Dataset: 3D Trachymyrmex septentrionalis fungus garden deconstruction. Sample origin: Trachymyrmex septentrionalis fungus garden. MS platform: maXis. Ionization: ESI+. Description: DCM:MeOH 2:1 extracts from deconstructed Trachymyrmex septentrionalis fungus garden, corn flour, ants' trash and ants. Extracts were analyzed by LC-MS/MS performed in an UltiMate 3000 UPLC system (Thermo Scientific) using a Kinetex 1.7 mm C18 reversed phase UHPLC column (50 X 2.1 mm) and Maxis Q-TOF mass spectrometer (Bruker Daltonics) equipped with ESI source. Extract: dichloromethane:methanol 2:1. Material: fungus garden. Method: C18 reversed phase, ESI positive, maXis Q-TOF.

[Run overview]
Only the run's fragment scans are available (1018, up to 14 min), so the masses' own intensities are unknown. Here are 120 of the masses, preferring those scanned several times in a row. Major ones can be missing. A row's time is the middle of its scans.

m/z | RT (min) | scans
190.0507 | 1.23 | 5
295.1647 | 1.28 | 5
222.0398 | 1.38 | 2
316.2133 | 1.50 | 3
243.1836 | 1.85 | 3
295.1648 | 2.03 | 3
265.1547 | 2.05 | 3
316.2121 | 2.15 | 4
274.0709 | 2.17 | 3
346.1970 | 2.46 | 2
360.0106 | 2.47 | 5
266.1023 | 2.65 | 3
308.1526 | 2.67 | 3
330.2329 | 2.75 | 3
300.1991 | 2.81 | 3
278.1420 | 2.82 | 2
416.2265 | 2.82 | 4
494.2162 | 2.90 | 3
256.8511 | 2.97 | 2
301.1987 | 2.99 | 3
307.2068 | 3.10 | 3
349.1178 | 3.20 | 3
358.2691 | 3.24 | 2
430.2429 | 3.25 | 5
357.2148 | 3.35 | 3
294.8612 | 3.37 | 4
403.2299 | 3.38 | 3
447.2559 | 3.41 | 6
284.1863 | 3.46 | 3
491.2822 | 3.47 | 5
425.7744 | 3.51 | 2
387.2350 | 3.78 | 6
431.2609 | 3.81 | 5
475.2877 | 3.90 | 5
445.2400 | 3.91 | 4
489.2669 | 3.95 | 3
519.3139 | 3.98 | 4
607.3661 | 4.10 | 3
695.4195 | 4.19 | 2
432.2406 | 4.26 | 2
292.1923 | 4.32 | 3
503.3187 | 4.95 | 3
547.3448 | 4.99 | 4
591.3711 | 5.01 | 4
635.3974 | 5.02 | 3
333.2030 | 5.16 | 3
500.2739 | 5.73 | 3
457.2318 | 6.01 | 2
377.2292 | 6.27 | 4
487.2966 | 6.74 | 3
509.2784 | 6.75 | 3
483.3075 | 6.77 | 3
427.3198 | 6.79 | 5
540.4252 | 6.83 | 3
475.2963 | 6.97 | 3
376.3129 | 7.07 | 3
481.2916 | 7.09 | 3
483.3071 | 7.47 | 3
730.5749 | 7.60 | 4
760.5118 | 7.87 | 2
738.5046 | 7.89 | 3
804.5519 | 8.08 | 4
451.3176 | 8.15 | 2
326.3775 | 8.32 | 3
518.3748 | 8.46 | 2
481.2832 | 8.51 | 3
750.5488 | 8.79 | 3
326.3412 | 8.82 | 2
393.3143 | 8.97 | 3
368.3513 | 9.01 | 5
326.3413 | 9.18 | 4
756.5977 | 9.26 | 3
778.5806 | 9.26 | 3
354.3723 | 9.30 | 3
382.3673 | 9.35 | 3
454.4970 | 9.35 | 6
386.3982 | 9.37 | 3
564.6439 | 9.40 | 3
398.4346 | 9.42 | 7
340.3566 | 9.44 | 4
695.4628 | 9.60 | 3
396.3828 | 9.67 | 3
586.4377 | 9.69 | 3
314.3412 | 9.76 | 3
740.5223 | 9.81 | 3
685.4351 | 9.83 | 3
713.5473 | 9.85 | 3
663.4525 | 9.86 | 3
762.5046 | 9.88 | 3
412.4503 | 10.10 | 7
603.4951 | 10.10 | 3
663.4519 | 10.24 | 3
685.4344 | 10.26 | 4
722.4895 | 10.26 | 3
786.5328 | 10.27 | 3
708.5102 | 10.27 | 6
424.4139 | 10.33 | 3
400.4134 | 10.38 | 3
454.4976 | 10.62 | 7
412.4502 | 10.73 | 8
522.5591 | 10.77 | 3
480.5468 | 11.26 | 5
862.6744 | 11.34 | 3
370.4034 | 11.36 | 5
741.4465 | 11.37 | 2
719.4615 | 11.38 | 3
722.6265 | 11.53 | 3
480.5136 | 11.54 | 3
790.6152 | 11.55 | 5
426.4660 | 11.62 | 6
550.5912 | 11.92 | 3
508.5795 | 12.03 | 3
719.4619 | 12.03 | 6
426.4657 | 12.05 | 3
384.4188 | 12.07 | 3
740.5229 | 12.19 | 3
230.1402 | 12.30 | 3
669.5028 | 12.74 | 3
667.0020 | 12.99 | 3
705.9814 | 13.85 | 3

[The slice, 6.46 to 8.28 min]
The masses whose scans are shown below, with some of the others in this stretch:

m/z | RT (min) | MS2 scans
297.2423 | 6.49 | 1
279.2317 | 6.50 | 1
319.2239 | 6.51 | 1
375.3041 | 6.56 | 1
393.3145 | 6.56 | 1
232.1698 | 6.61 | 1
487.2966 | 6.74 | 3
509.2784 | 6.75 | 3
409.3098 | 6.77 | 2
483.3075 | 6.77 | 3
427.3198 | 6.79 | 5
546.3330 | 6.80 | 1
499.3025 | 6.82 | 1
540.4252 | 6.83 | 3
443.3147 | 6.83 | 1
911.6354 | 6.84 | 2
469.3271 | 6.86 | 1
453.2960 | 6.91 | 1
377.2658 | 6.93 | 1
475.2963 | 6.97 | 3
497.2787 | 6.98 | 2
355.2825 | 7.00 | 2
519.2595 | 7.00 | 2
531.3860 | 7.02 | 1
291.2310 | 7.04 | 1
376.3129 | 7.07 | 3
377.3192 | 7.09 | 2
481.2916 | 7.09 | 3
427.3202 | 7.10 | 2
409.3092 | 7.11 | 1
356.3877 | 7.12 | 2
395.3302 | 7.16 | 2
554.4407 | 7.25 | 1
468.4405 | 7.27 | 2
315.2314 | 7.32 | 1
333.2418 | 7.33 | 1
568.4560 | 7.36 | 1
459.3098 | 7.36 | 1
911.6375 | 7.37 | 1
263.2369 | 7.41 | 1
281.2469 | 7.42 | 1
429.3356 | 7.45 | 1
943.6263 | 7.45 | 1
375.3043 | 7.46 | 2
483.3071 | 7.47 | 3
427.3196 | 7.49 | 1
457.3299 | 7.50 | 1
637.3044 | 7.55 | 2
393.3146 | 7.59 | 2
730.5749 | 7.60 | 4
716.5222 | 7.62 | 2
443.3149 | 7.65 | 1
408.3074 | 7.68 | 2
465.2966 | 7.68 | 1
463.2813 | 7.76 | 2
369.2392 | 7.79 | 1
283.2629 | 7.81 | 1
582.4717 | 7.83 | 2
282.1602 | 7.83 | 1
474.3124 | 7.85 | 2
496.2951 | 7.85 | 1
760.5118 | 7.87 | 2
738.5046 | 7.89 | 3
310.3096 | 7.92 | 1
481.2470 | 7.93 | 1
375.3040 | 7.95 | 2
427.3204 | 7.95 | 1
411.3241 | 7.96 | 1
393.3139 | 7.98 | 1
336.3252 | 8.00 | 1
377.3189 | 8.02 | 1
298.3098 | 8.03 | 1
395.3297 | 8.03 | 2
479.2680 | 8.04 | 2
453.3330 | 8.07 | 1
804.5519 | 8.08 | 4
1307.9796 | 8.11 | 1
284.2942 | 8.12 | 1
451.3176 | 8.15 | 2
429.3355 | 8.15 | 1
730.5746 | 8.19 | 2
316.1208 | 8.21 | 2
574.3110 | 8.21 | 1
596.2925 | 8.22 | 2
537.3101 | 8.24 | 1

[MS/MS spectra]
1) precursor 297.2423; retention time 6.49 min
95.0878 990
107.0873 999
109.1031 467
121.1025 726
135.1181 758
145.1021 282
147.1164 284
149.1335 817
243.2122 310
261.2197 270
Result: Composition C18H33O3+; not identified further. (p = 1.00).
Peaks:
m/z 243.2122 C18H27+
m/z 149.1335 C11H17+
m/z 147.1164 C11H15+
m/z 145.1021 C11H13+
m/z 135.1181 C10H15+
m/z 121.1025 C9H13+

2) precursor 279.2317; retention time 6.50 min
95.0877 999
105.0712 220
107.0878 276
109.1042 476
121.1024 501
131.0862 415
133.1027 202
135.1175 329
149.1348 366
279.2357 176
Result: Composition C18H31O2+; not identified further. Much of the strong signal is not assigned to this ion.

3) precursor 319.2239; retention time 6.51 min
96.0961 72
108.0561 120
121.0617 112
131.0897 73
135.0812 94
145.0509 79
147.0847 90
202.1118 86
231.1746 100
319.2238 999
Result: Composition C18H32NaO3+; not identified further. Another ion of the same compound would help confirm this.

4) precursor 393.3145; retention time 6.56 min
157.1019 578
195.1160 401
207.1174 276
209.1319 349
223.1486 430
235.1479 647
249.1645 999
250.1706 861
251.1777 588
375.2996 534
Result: Best ion formula, uncertain: C28H41O+. (p = 0.86).
Peaks:
m/z 249.1645 C19H21+
m/z 235.1479 C18H19+
m/z 223.1486 C17H19+
m/z 209.1319 C16H17+
m/z 207.1174 C16H15+
m/z 157.1019 C12H13+

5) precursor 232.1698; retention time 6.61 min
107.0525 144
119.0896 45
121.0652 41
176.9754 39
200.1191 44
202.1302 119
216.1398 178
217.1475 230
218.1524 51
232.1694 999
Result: Best ion formula, uncertain: C15H22NO+. (p = 0.87).
Peaks:
m/z 232.1694 precursor
m/z 217.1475 C14H19NO+•
m/z 216.1398 C14H18NO+
m/z 200.1191 C14H16O+•
m/z 121.0652 C8H9O+

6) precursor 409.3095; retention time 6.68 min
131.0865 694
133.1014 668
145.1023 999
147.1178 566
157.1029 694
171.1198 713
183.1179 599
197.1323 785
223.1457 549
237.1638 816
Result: Best ion formula, uncertain: C28H41O2+. (p = 0.79).
Peaks:
m/z 237.1638 C18H21+
m/z 197.1323 C15H17+
m/z 183.1179 C14H15+
m/z 147.1178 C11H15+
m/z 145.1023 C11H13+
m/z 133.1014 C10H13+
m/z 131.0865 C10H11+

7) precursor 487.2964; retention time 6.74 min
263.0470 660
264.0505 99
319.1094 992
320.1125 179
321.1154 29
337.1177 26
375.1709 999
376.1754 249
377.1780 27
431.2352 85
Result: [M+H]+ of C29H43O4P; best candidate, uncertain: CC(C)(C)c1cc2c(c(C(C)(C)C)c1)OP(=O)(O)Oc1c(cc(C(C)(C)C)cc1C(C)(C)C)C2. (p = 0.53). Likely class: Organic phosphoric acids and derivatives.
Ranked candidates for C29H43O4P [M+H]+:
CC(C)(C)c1cc2c(c(C(C)(C)C)c1)OP(=O)(O)Oc1c(cc(C(C)(C)C)cc1C(C)(C)C)C2 53%
CC(C)(C)c1ccc2c(C(C)(C)C)c1Cc1c(C(C)(C)C)ccc(c1C(C)(C)C)OP(=O)(O)O2 4%
COP1(=O)Oc2c(cc(C(C)(C)C)cc2C(C)(C)C)-c2cc(C(C)(C)C)cc(C(C)(C)C)c2O1 4%
CC(C)(C)c1cc2c(c(C(C)(C)C)c1)Cc1c(cc(C(C)(C)C)cc1C(C)(C)C)OP(=O)(O)O2 4%
other 35%
Peaks:
m/z 431.2352 C25H36O4P+
m/z 375.1709 C21H28O4P+
m/z 319.1094 C17H20O4P+
m/z 263.0470 C13H12O4P+

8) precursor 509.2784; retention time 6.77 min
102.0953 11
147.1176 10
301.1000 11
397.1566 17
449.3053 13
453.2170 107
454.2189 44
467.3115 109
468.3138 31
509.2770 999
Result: Comes out with scan 7, and together they fit one molecule, C29H43O4P, as [M+H]+ there and [M+Na]+ here. The ion is then C29H43NaO4P+.

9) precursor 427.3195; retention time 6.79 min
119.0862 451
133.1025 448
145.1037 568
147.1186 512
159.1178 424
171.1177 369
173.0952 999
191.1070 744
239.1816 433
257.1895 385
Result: Composition C28H43O3+; not identified further. (p = 1.00). Likely class: Steroids and steroid derivatives.
Peaks:
m/z 257.1895 C18H25O+
m/z 239.1816 C18H23+
m/z 191.1070 C12H15O2+
m/z 171.1177 C13H15+
m/z 159.1178 C12H15+
m/z 133.1025 C10H13+
m/z 119.0862 C9H11+

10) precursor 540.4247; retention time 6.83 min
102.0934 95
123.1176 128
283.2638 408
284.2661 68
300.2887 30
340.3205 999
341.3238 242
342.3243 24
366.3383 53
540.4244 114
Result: C31H58NO6+; most likely C31H57NO6 as [M+H]+. No structure assigned. (p = 0.81). Likely class: Fatty Acyls.
Ranked candidates for C31H57NO6 [M+H]+:
CCCCCCCCCCCCCCCC(=O)OCCN1C(C)(C)CC(OC(=O)CCC(=O)O)CC1(C)C (in silico) 23%
other 77%
Peaks:
m/z 540.4244 precursor
m/z 366.3383 C23H44NO2+
m/z 340.3205 C21H42NO2+
m/z 283.2638 C18H35O2+
m/z 123.1176 C9H15+

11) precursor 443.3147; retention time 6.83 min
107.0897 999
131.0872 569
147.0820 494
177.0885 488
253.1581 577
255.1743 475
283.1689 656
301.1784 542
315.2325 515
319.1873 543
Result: Best ion formula, uncertain: C28H43O4+. This scan alone may not settle the call.

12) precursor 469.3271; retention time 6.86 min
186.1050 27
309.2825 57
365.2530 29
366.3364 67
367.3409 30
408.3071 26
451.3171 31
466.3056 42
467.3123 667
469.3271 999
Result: Best ion formula, uncertain: C28H46NaO4+. This scan alone may not settle the call.

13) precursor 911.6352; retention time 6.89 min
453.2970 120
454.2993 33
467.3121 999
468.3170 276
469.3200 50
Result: Best ion formula, uncertain: C56H88NaO8+. (p = 0.61).
Peaks:
m/z 467.3121 C28H44NaO4+
m/z 453.2970 C27H42NaO4+

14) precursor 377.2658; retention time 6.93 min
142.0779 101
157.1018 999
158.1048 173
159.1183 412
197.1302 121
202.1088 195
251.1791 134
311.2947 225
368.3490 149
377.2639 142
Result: Likely the lipid MG 18:2 (C21H38O4, [M+Na]+). Another ion of the same compound would help confirm this. (p = 0.89).
Peaks:
m/z 377.2639 precursor
m/z 159.1183 C12H15+
m/z 157.1018 C12H13+
m/z 142.0779 C11H10+•

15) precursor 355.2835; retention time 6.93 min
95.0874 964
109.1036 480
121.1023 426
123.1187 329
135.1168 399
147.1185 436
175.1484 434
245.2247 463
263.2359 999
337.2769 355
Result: Appears at about the same time as scan 14, and the two masses fit one molecule, C21H38O4, as [M+Na]+ there and [M+H]+ here. The ion is then C21H39O4+.

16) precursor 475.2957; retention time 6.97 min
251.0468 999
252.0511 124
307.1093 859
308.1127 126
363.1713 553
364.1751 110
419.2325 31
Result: C28H44O4P+; most likely C28H43O4P as [M+H]+. No structure assigned. (p = 0.90). Likely class: Organic phosphoric acids and derivatives.
Peaks:
m/z 363.1713 C20H28O4P+
m/z 307.1093 C16H20O4P+
m/z 251.0468 C12H12O4P+

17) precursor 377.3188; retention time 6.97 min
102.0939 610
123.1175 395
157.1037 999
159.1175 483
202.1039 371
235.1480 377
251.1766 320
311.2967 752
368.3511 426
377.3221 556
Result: Best ion formula, uncertain: C28H41+. This scan alone may not settle the call. Much of the strong signal is not assigned to this ion.

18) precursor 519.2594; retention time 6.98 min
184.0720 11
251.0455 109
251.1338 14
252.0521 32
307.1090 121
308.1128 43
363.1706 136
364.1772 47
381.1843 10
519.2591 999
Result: Elutes with scan 16, and the two masses fit one molecule, C28H43O4P, as [M+H]+ there and [M+2Na-H]+ here. Going by this scan only: Best ion formula, uncertain: C24H40N4NaO5S+. Another ion of the same compound would help confirm this. (p = 0.60)

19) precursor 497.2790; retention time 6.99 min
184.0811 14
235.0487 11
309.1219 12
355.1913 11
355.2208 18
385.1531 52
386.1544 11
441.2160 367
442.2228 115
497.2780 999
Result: Appears at about the same time as scan 16, and the two masses fit one molecule, C28H43O4P, as [M+H]+ there and [M+Na]+ here. From this scan alone: [M+H]+ of C24H40N4O5S; best candidate, uncertain: Cc1c(C)c(S(=O)(=O)NC(N)=NCCCC(N)C(=O)OC(C)(C)C)c(C)c2c1OC(C)(C)CC2. This scan alone may not settle the call. (p = 0.54).
Ranked candidates for C24H40N4O5S [M+H]+:
Cc1c(C)c(S(=O)(=O)NC(N)=NCCCC(N)C(=O)OC(C)(C)C)c(C)c2c1OC(C)(C)CC2 54%
other 46%
Peaks:
m/z 497.2780 precursor
m/z 441.2160 C20H33N4O5S+
m/z 385.1531 C16H25N4O5S+
m/z 355.2208 C22H31N2S+

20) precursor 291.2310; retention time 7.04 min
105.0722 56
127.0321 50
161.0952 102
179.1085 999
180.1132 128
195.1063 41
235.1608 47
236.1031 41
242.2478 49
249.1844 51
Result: Best ion formula, uncertain: C19H31O2+. This scan alone may not settle the call. (p = 0.70).
Ranked candidates for C19H30O2 [M+H]+:
octyl 4-butylbenzoate, CCCCCCCCOC(=O)c1ccc(CCCC)cc1 8%
octyl 4-tert-butylbenzoate, CCCCCCCCOC(=O)c1ccc(C(C)(C)C)cc1 5%
other 87%
Peaks:
m/z 249.1844 C16H25O2+
m/z 179.1085 C11H15O2+

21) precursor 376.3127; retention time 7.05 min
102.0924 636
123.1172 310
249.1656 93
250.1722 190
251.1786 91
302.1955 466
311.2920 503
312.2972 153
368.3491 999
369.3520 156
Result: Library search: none. Formula: undetermined. Low-mass fragments fit 123.1172 C9H15+, 102.0924 C5H12NO+.

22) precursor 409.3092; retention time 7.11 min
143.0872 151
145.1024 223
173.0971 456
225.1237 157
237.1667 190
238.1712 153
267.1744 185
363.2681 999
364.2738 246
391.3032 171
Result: Best ion formula, uncertain: C28H41O2+. This scan alone may not settle the call. (p = 0.88).
Peaks:
m/z 391.3032 C28H39O+
m/z 363.2681 C26H35O+
m/z 267.1744 C19H23O+
m/z 238.1712 C18H22+•
m/z 173.0971 C12H13O+
m/z 145.1024 C11H13+

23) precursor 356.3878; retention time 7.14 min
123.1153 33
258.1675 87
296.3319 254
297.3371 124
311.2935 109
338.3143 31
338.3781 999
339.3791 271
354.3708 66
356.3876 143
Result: C23H50NO+; most likely C23H49NO as [M+H]+. No structure assigned. This scan alone may not settle the call. (p = 0.79).
Ranked candidates for C23H49NO [M+H]+:
1-(icosylamino)propan-2-ol, CCCCCCCCCCCCCCCCCCCCNCC(C)O 12%
1-aminotricosan-2-ol, CCCCCCCCCCCCCCCCCCCCCC(O)CN 3%
other 85%
Peaks:
m/z 356.3876 precursor
m/z 338.3781 C23H48N+
m/z 296.3319 C20H42N+

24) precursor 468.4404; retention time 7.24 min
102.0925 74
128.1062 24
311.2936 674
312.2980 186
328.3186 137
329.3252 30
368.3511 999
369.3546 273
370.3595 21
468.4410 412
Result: Tentatively CCCCCCCCCCCCCCCCCC(=O)OCCN1C(C)(C)CC(O)CC1(C)C or a related isomer (C29H57NO3, [M+H]+). (p = 0.63). Likely class: Fatty Acyls.
Peaks:
m/z 468.4410 precursor
m/z 368.3511 C23H46NO2+
m/z 311.2936 C20H39O2+
m/z 102.0925 C5H12NO+

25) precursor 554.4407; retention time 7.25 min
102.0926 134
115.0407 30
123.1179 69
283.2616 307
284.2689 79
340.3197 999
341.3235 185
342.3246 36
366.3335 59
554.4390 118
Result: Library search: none. Formula: undetermined. Low-mass fragments fit 123.1179 C9H15+, 102.0926 C5H12NO+.

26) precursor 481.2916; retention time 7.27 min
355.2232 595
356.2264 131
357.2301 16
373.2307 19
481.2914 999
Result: C28H42NaO5+; most likely C28H42O5 as [M+Na]+. No structure assigned. This scan alone may not settle the call. (p = 0.74).
Ranked candidates for C28H42O5 [M+Na]+:
Chaxine B, CC(C)C(C)C=CC(C)C1CCC2C(=CC(=O)OC3(C)CCC(O)CC3=O)C(=O)CCC21C 29%
other 71%
Peaks:
m/z 481.2914 precursor
m/z 355.2232 C21H32NaO3+

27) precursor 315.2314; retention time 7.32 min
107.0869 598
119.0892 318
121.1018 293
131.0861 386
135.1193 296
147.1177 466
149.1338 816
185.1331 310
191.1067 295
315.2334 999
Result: Composition C21H31O2+; not identified further. (p = 0.99).
Peaks:
m/z 315.2334 precursor
m/z 191.1067 C12H15O2+
m/z 185.1331 C14H17+
m/z 149.1338 C11H17+
m/z 147.1177 C11H15+
m/z 131.0861 C10H11+
m/z 121.1018 C9H13+
m/z 107.0869 C8H11+

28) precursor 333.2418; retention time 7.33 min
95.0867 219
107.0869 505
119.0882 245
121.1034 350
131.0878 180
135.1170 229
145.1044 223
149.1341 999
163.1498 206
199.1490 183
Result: C21H33O3+; most likely C21H32O3 as [M+H]+. No structure assigned. (p = 0.79).
Ranked candidates for C21H32O3 [M+H]+:
Demethylincisterol A3, CC(C)C(C)C=CC(C)C1CCC2C3=CC(=O)OC3(O)CCC21C 24%
Camphosterol A, CC(C=CC(C)C1CCC2C3=CC(=O)OC3CCC21C)C(C)CO 5%
other 71%
Peaks:
m/z 199.1490 C15H19+
m/z 163.1498 C12H19+
m/z 149.1341 C11H17+
m/z 135.1170 C10H15+
m/z 107.0869 C8H11+
m/z 95.0867 C7H11+

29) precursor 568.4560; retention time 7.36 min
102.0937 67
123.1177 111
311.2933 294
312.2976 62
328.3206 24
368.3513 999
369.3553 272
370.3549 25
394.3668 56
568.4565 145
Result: C33H62NO6+; most likely C33H61NO6 as [M+H]+. No structure assigned. This scan alone may not settle the call. (p = 0.82).
Ranked candidates for C33H61NO6 [M+H]+:
CCCCCCCCCCCCCCCCCC(=O)OCCN1C(C)(C)CC(OC(=O)CCC(=O)O)CC1(C)C (in silico) 18%
other 82%
Peaks:
m/z 568.4565 precursor
m/z 394.3668 C25H48NO2+
m/z 368.3513 C23H46NO2+
m/z 123.1177 C9H15+

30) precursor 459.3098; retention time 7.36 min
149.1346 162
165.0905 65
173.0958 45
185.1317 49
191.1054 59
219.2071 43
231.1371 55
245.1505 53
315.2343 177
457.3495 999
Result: Composition C28H43O5+; not identified further. This scan alone may not settle the call. Much of the strong signal is not assigned to this ion.

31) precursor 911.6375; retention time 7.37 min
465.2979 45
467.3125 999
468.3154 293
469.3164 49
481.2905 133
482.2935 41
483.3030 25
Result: Best ion formula, uncertain: C56H88NaO8+. (p = 0.61).
Peaks:
m/z 467.3125 C28H44NaO4+
m/z 465.2979 C28H42NaO4+

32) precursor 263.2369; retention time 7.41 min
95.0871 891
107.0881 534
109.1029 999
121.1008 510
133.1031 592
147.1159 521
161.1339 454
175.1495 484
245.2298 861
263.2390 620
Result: Composition C18H31O+; not identified further. This scan alone may not settle the call. Much of the strong signal is not assigned to this ion.

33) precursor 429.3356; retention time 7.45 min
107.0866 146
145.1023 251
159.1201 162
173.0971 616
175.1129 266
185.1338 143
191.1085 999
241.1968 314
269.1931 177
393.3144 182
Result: Composition C28H45O3+; not identified further. (p = 1.00).
Peaks:
m/z 393.3144 C28H41O+
m/z 241.1968 C18H25+
m/z 191.1085 C12H15O2+
m/z 185.1338 C14H17+
m/z 175.1129 C12H15O+
m/z 173.0971 C12H13O+
m/z 145.1023 C11H13+
m/z 107.0866 C8H11+

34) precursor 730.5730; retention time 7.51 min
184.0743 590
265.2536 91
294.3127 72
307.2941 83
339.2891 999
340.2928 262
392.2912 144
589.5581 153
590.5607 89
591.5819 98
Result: Composition C41H81NO7P+; not identified further. (p = 0.99). Likely class: Glycerophospholipids.
Peaks:
m/z 589.5581 C39H73O3+
m/z 392.2912 C20H43NO4P+
m/z 339.2891 C21H39O3+
m/z 265.2536 C18H33O+
m/z 184.0743 C5H15NO4P+

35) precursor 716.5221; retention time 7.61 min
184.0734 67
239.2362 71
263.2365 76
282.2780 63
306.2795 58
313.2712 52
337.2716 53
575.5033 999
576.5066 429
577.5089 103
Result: Composition C39H75NO8P+; not identified further. (p = 1.00). Likely class: Glycerophospholipids.
Peaks:
m/z 575.5033 C37H67O4+
m/z 306.2795 C20H36NO+
m/z 263.2365 C18H31O+
m/z 239.2362 C16H31O+
m/z 184.0734 C5H15NO4P+

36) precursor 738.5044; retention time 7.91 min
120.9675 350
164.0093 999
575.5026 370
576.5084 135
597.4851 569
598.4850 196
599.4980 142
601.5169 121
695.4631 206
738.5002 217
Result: Composition C39H74NNaO8P+; not identified further. (p = 0.98). Likely class: Glycerophospholipids.
Peaks:
m/z 738.5002 precursor
m/z 695.4631 C37H69NaO8P+
m/z 601.5169 C37H70NaO4+
m/z 597.4851 C37H66NaO4+
m/z 164.0093 C2H8NNaO4P+

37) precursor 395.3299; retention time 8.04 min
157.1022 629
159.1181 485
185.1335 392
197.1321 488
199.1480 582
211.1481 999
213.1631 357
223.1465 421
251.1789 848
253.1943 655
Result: Composition C28H43O+; not identified further. (p = 1.00). Likely class: Steroids and steroid derivatives.
Peaks:
m/z 253.1943 C19H25+
m/z 251.1789 C19H23+
m/z 213.1631 C16H21+
m/z 211.1481 C16H19+
m/z 199.1480 C15H19+
m/z 197.1321 C15H17+
m/z 185.1335 C14H17+
m/z 159.1181 C12H15+
m/z 157.1022 C12H13+

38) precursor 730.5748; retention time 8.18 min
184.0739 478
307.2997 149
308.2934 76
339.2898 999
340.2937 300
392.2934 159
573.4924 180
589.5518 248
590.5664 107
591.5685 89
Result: Composition C41H81NO7P+; not identified further. (p = 0.99). Likely class: Glycerophospholipids.
Peaks:
m/z 590.5664 C35H77NO3P+
m/z 392.2934 C20H43NO4P+
m/z 339.2898 C21H39O3+
m/z 307.2997 C21H39O+
m/z 184.0739 C5H15NO4P+

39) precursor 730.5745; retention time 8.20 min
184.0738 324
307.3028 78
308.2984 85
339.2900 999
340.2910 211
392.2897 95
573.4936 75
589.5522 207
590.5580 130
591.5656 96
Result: Composition C41H81NO7P+; not identified further. (p = 0.99). Likely class: Glycerophospholipids.
Peaks:
m/z 339.2900 C21H39O3+
m/z 184.0738 C5H15NO4P+

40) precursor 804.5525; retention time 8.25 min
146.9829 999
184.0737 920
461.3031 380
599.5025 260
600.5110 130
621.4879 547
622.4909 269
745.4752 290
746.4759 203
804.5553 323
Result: Composition C44H80NNaO8P+; not identified further. (p = 0.98). Likely class: Glycerophospholipids.
Peaks:
m/z 804.5553 precursor
m/z 746.4759 C40H70NNaO8P+
m/z 146.9829 C2H5NaO4P+

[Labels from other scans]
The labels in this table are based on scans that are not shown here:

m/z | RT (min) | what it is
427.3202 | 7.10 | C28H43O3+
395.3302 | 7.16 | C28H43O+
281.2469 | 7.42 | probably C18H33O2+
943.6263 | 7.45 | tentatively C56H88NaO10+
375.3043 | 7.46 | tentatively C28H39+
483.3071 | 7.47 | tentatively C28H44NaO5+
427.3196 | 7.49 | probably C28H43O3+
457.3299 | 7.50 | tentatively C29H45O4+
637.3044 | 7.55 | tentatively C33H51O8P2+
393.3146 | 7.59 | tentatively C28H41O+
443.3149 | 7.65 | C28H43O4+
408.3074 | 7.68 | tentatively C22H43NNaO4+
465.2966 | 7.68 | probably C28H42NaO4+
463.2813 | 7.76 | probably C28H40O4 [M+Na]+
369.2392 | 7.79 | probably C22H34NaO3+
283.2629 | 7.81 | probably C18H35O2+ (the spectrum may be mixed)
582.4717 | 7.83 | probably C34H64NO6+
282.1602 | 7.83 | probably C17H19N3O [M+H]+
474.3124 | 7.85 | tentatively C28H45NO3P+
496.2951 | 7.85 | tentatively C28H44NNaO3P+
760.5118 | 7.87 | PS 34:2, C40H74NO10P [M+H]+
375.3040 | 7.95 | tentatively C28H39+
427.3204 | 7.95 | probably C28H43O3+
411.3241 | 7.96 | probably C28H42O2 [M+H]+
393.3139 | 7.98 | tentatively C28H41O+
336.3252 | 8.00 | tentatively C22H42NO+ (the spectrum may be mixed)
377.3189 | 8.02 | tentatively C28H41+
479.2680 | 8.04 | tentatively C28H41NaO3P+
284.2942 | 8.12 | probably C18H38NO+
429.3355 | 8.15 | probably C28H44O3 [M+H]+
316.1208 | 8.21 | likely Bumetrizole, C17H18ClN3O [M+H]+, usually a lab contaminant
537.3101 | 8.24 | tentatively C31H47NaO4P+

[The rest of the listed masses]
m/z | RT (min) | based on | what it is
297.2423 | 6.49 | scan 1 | C18H33O3+
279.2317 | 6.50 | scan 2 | probably C18H31O2+ (the spectrum may be mixed)
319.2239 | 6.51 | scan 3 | probably C18H32NaO3+
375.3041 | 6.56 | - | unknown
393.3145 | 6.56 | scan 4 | tentatively C28H41O+
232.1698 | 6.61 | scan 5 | tentatively C15H22NO+
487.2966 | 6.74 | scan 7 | tentatively CC(C)(C)c1cc2c(c(C(C)(C)C)c1)OP(=O)(O)Oc1c(cc(C(C)(C)C)cc1C(C)(C)C)C2, C29H43O4P [M+H]+, usually a lab contaminant
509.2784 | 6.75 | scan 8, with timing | probably [M+Na]+ of the molecule that gives 487.2966 (C29H43O4P), usually a lab contaminant
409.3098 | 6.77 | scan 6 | tentatively C28H41O2+
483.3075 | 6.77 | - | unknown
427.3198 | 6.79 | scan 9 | C28H43O3+
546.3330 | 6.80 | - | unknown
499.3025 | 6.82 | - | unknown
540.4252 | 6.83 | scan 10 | probably C31H57NO6 [M+H]+
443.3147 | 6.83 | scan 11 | tentatively C28H43O4+
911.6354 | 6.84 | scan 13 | tentatively C56H88NaO8+
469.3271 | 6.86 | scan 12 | tentatively C28H46NaO4+
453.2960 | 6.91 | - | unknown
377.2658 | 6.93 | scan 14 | likely MG 18:2, C21H38O4 [M+Na]+
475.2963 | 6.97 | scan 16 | probably C28H43O4P [M+H]+
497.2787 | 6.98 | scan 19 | tentatively Cc1c(C)c(S(=O)(=O)NC(N)=NCCCC(N)C(=O)OC(C)(C)C)c(C)c2c1OC(C)(C)CC2, C24H40N4O5S [M+H]+
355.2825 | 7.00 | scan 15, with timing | probably [M+H]+ of the molecule that gives 377.2658 (likely MG 18:2)
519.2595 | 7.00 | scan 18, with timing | probably [M+Na]+ of the molecule that gives 497.2787 (C24H40N4O5S)
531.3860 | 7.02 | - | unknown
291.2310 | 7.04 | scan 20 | tentatively C19H31O2+
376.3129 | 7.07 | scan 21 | unknown
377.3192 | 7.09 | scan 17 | tentatively C28H41+ (the spectrum may be mixed)
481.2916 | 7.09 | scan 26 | probably C28H42O5 [M+Na]+
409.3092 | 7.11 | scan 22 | tentatively C28H41O2+
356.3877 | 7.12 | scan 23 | probably C23H49NO [M+H]+
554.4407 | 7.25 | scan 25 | unknown
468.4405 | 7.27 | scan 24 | tentatively CCCCCCCCCCCCCCCCCC(=O)OCCN1C(C)(C)CC(O)CC1(C)C or an isomer, C29H57NO3 [M+H]+, usually a lab contaminant
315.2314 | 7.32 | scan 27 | C21H31O2+
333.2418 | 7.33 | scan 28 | probably C21H32O3 [M+H]+
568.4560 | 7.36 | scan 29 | probably C33H61NO6 [M+H]+
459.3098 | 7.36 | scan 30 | probably C28H43O5+ (the spectrum may be mixed)
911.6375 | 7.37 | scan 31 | tentatively C56H88NaO8+
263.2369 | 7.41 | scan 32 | probably C18H31O+ (the spectrum may be mixed)
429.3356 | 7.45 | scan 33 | C28H45O3+
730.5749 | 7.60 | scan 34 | C41H81NO7P+
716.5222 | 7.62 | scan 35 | C39H75NO8P+
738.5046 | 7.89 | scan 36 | C39H74NNaO8P+
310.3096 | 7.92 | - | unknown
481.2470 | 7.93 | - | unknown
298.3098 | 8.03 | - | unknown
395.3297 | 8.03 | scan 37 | C28H43O+
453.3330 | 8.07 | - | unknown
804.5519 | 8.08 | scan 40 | C44H80NNaO8P+
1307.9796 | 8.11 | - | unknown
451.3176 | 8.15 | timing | probably [M+Na]+ of the molecule that gives 429.3355 (C28H44O3)
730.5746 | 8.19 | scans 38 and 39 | C41H81NO7P+
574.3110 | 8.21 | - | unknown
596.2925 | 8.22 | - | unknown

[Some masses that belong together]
- At 6.74 min, 2 masses probably come from one molecule, tentatively CC(C)(C)c1cc2c(c(C(C)(C)C)c1)OP(=O)(O)Oc1c(cc(C(C)(C)C)cc1C(C)(C)C)C2 (C29H43O4P), usually a lab contaminant: 487.2966 [M+H]+ and 509.2784 [M+Na]+.
- At 6.93 min, 2 masses probably come from one molecule, likely MG 18:2 (C21H38O4): 377.2658 [M+Na]+ and 355.2825 [M+H]+.
- At 6.98 min, 2 masses probably come from one molecule, tentatively Cc1c(C)c(S(=O)(=O)NC(N)=NCCCC(N)C(=O)OC(C)(C)C)c(C)c2c1OC(C)(C)CC2 (C24H40N4O5S): 497.2787 [M+H]+ and 519.2595 [M+Na]+.
- At 8.15 min, 2 masses probably come from one molecule, C28H44O3: 429.3355 [M+H]+ and 451.3176 [M+Na]+.